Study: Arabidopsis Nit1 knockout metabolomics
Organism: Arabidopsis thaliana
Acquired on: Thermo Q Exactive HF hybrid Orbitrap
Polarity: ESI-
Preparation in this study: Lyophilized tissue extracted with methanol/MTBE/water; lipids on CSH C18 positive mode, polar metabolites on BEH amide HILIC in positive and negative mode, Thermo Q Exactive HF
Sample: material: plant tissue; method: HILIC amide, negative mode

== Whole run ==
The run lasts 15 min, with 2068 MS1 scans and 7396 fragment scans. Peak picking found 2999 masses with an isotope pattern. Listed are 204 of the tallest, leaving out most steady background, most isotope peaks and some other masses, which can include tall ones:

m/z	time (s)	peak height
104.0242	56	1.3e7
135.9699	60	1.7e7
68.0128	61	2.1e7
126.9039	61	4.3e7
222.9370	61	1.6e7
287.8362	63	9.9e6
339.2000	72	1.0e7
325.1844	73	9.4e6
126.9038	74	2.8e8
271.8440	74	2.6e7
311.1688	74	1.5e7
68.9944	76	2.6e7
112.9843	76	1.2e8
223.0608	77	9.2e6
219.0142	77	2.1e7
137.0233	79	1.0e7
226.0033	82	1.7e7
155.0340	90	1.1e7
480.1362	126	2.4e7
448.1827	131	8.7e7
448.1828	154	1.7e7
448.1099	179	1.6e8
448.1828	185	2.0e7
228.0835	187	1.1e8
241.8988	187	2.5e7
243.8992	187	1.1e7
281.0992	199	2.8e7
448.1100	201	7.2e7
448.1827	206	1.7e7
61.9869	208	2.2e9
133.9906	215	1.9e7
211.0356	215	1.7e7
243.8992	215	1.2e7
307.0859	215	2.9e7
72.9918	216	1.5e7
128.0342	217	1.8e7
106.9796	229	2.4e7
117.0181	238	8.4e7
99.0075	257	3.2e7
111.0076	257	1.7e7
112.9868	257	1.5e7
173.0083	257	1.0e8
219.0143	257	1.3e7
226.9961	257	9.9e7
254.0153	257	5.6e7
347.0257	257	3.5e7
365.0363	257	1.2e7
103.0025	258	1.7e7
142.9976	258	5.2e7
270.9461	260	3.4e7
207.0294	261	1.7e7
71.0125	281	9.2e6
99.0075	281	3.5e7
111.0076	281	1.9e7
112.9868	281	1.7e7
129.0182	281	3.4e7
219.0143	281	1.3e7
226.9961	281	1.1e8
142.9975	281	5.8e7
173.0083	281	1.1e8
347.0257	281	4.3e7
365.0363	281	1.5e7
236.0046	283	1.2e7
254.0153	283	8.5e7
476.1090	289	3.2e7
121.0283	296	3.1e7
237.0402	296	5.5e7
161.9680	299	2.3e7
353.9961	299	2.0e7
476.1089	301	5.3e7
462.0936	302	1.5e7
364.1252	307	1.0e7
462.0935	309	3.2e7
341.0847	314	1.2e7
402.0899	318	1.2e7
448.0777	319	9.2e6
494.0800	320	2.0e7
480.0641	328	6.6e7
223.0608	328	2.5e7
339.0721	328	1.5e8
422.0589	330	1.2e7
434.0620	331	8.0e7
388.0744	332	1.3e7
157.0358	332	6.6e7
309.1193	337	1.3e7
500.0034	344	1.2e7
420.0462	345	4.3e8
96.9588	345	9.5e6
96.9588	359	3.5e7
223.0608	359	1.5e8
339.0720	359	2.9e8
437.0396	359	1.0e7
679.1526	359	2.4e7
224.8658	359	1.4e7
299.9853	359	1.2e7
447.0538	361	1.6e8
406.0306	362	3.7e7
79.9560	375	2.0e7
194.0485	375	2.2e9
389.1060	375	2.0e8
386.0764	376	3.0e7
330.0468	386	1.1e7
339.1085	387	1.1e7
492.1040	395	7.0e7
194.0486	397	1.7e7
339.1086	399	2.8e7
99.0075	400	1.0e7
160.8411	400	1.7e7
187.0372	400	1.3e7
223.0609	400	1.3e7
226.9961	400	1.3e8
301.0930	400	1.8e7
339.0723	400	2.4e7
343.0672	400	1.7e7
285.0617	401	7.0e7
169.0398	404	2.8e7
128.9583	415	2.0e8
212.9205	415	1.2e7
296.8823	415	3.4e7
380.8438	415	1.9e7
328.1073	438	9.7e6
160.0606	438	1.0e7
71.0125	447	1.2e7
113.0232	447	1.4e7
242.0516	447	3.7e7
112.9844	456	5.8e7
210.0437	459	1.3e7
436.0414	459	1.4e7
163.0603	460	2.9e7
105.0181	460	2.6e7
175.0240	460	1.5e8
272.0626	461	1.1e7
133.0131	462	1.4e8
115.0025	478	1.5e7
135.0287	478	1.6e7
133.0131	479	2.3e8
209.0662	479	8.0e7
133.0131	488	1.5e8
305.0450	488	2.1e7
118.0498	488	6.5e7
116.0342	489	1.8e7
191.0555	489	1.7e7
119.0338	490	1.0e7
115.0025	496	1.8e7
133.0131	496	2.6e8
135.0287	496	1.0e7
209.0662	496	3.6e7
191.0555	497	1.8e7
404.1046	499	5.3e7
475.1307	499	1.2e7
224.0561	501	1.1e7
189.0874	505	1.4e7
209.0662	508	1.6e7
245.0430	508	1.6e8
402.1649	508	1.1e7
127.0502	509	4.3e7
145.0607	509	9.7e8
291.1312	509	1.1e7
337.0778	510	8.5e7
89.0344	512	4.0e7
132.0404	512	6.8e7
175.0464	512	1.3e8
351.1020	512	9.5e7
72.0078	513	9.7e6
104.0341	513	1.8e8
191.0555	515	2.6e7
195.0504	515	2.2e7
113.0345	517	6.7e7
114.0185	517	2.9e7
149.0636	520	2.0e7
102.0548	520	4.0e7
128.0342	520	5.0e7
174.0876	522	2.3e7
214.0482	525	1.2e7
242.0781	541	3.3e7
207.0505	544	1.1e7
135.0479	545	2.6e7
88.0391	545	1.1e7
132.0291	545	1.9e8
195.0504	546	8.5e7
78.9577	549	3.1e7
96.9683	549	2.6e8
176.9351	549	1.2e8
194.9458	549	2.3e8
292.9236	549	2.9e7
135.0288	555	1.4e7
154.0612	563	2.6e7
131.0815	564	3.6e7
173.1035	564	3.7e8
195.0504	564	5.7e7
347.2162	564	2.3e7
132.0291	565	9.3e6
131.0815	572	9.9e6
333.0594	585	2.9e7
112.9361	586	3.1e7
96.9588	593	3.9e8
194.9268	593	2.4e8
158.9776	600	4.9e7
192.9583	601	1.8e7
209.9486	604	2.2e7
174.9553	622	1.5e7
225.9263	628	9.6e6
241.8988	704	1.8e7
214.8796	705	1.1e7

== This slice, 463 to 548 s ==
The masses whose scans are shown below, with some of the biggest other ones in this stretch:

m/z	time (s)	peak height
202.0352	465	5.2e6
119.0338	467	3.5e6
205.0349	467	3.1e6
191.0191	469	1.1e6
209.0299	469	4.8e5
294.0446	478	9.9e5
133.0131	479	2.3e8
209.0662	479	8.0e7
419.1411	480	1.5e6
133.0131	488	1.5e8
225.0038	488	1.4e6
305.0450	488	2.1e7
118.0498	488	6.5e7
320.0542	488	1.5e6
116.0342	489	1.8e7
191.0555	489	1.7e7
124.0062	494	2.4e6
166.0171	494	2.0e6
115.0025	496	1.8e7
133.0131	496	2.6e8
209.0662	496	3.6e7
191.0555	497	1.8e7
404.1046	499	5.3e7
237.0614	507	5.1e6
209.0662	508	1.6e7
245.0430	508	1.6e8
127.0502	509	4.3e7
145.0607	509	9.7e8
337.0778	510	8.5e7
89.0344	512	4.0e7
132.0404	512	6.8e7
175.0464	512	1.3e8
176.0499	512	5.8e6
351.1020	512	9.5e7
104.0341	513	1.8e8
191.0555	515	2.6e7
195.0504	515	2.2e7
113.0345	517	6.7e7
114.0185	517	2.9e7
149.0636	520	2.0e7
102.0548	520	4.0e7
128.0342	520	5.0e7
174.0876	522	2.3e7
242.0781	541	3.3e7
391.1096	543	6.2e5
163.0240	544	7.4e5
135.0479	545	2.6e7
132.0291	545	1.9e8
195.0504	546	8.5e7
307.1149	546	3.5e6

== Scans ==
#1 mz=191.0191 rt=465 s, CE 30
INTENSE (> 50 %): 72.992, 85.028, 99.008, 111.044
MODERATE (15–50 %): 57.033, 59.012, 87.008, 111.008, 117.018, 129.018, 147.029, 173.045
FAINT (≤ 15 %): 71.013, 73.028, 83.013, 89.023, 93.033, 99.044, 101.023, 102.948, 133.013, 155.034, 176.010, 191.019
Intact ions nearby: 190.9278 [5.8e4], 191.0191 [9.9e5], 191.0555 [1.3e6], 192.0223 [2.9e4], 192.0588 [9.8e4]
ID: The ion is C6H7O7-. Estimated probability 0.99.

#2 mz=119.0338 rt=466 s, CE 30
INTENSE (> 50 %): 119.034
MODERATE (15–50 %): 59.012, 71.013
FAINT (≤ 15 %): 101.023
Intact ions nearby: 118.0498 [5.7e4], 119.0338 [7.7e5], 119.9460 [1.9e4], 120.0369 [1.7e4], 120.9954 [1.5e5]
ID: The ion is C4H7O4-. Estimated probability 0.92.

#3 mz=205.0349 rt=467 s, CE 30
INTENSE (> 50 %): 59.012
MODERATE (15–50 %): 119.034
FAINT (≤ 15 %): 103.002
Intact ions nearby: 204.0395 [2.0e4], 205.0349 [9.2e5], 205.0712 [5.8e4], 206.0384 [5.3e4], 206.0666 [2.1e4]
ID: Likely formula C7H10O7 ([M-H]-, ion C7H9O7-). Estimated probability 0.94.

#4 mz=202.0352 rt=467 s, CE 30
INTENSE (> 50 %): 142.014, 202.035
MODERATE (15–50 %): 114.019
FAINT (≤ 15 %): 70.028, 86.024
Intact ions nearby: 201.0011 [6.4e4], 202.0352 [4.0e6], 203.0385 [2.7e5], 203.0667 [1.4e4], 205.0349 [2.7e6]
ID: Peaks explained: 142.014 C5H4NO4-, 114.019 C4H4NO3-. Tentative composition C7H8NO6-. Estimated probability 0.73.

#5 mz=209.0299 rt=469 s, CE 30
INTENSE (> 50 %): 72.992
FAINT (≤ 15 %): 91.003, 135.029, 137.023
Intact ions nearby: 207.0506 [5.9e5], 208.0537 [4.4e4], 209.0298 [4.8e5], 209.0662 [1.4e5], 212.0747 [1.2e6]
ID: Assigned product ions: 91.003 C2H3O4-, 72.992 C2HO3-. The ion is C6H9O8-. Estimated probability 0.94.

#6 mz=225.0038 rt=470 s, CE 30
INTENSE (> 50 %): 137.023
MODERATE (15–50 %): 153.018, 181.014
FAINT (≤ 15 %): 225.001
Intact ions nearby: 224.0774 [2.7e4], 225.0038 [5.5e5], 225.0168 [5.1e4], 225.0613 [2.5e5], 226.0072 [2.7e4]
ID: The ion is C9H5O7-. Estimated probability 1.00.

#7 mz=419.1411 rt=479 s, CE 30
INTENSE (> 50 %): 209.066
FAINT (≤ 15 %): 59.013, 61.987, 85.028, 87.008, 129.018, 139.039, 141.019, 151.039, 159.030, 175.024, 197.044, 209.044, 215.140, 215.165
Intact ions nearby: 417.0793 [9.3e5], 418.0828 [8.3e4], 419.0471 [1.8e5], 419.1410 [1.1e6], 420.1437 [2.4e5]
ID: The ion is C14H27O14-. Another ion of the same compound would help confirm this. Estimated probability 0.97.

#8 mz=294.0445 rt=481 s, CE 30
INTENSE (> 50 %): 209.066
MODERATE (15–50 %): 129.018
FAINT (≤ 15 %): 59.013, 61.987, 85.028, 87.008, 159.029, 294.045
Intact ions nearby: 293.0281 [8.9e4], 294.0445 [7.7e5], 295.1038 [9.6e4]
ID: C13H12NO5S- fits the precursor's mass; [M-H]- of C13H13NO5S. Structure not assigned.

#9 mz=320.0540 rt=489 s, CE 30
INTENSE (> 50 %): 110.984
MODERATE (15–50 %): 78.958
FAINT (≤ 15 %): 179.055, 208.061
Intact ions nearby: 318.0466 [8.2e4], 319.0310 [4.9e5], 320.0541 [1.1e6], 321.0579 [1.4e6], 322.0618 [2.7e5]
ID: Unassigned.

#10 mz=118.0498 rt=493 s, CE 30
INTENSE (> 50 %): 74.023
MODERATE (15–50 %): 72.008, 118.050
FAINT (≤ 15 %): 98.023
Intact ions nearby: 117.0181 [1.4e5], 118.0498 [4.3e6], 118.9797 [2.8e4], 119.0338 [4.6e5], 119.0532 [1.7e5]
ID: Fragment formulas: 74.023 C2H4NO2-, 72.008 C2H2NO2-. Likely formula C4H9NO3 ([M-H]-, ion C4H8NO3-). Estimated probability 0.91.
Candidates for C4H9NO3 [M-H]-, with the chance of each:
threonine, CC(O)C(N)C(=O)O (0.25)
2,3-dihydroxybutanamide, CC(O)C(O)C(N)=O (0.16)
O-methylserine, COCC(N)C(=O)O (0.09)
other (0.50)

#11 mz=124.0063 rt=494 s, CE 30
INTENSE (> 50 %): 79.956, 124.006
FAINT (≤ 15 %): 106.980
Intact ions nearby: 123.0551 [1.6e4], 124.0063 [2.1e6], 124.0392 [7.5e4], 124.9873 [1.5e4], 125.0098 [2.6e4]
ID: Best structure, with high confidence: Taurine, NCCS(=O)(=O)O (C2H7NO3S, [M-H]-). Estimated probability 0.95. Likely class: Organic sulfonic acids and derivatives.
Candidates for C2H7NO3S [M-H]-, with the chance of each:
Taurine, NCCS(=O)(=O)O (0.95)
other (0.05)

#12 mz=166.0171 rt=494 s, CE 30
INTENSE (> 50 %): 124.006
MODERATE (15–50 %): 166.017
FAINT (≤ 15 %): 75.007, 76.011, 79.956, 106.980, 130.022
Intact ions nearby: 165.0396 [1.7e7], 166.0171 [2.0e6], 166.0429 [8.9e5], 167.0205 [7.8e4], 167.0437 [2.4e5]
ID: The ion is C4H8NO4S-. Estimated probability 0.98. Likely class: Organic sulfonic acids and derivatives.

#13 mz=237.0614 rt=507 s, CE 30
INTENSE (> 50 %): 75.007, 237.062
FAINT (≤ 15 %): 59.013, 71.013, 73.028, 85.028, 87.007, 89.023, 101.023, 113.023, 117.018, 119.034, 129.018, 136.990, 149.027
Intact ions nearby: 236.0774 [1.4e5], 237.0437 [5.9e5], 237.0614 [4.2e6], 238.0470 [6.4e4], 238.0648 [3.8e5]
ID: Assigned product ions: 75.007 C2H3O3-, 71.013 C3H3O2-, 59.013 C2H3O2-. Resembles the [M-H]- spectrum of Glucoheptonic acid (O=C(O)C(O)C(O)C(O)C(O)C(O)CO, m/z 225.0616); the precursor differs by +C. Formula C8H14O8, [M-H]-. Treat the relationship as a lead only.

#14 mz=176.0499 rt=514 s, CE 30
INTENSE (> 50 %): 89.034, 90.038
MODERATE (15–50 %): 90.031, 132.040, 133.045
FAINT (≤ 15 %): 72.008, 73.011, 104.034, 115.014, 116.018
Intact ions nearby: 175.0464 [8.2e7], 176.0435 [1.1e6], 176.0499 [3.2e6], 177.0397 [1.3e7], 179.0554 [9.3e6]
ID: [M-H]- of C4H8N4O4, probably Allantoic acid, NC(=O)NC(NC(N)=O)C(=O)O. The selected precursor is its M+1 isotope peak. Estimated probability 0.70.

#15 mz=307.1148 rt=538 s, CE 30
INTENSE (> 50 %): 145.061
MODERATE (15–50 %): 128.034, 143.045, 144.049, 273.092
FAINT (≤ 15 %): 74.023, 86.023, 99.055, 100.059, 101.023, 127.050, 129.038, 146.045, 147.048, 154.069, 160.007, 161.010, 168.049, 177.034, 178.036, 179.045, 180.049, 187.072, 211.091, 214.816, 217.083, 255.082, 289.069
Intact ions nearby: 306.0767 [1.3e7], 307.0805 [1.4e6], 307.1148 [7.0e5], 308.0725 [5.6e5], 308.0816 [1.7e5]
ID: Assigned ions: 145.061 C5H9N2O3-, 143.045 C5H7N2O3-, 128.034 C5H6NO3-. Likely formula C11H20N2O8 ([M-H]-, ion C11H19N2O8-). Estimated probability 0.92.

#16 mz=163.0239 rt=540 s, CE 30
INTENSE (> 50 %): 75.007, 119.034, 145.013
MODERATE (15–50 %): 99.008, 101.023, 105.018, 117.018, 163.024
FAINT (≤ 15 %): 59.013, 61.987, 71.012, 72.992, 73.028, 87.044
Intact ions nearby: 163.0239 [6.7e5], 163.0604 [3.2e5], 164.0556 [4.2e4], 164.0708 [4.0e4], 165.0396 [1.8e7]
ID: Level 4: C5H7O6-.

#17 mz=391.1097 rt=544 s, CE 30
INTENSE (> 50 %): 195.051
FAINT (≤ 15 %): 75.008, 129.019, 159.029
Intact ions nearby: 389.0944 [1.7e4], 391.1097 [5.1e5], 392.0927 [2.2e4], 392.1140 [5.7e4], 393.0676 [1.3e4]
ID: The ion is C12H23O14-. Estimated probability 0.98.

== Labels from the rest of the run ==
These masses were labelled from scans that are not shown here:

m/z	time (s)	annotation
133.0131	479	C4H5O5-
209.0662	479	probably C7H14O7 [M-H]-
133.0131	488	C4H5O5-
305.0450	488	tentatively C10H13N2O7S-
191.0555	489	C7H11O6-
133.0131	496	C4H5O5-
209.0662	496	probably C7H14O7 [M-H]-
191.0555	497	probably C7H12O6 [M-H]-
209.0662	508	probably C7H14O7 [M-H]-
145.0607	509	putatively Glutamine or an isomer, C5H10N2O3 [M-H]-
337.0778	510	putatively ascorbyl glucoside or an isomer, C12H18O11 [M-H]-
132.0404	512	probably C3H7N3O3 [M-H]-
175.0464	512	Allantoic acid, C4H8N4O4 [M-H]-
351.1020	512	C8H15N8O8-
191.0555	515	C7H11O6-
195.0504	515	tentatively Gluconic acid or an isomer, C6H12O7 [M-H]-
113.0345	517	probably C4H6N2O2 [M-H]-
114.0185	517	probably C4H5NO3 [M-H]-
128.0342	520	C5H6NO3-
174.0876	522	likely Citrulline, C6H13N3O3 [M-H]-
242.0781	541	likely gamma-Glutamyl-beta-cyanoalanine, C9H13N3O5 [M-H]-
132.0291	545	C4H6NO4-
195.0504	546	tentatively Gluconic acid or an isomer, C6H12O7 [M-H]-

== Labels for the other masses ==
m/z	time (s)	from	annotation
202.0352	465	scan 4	tentatively C7H8NO6-
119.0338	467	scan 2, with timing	C4H7O4-, probably an in-source fragment of the molecule that gives 205.0349 (C7H10O7)
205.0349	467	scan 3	probably C7H10O7 [M-H]-
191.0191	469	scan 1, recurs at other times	C6H7O7- (perhaps background, or a peak's tail)
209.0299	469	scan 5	C6H9O8-
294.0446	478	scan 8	probably C13H13NO5S [M-H]-
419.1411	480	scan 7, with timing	probably [2M-H]- of the molecule that gives 209.0662 (C7H14O7)
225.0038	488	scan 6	C9H5O7-
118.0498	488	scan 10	probably C4H9NO3 [M-H]-
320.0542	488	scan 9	no label
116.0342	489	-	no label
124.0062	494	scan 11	Taurine, C2H7NO3S [M-H]-
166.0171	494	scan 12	C4H8NO4S-
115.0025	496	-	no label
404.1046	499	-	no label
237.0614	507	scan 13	probably C8H14O8 [M-H]-
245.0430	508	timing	probably [M+Cl]- of the molecule that gives 209.0662 (C7H14O7)
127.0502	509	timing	probably [M-H-H2O]- of the molecule that gives 145.0607 (putatively Glutamine or an isomer)
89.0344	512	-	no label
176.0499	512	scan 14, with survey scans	probably an isotope peak of 175.0464
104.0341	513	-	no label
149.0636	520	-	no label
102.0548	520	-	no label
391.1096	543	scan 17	C12H23O14-
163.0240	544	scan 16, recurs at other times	C5H7O6- (perhaps background, or a peak's tail)
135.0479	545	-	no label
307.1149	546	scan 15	probably C11H20N2O8 [M-H]-

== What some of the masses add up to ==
- At 467 s, 2 masses probably come from one molecule, C7H10O7: 205.0349 [M-H]- and 119.0338 fragment.
- At 479 s, 2 masses probably come from one molecule, C7H14O7: 209.0662 [M-H]- and 419.1411 [2M-H]-.
- At 508 s, 2 masses probably come from one molecule, C7H14O7: 209.0662 [M-H]- and 245.0430 [M+Cl]-.
- At 509 s, 2 masses probably come from one molecule, putatively Glutamine or an isomer (C5H10N2O3): 145.0607 [M-H]- and 127.0502 [M-H-H2O]-.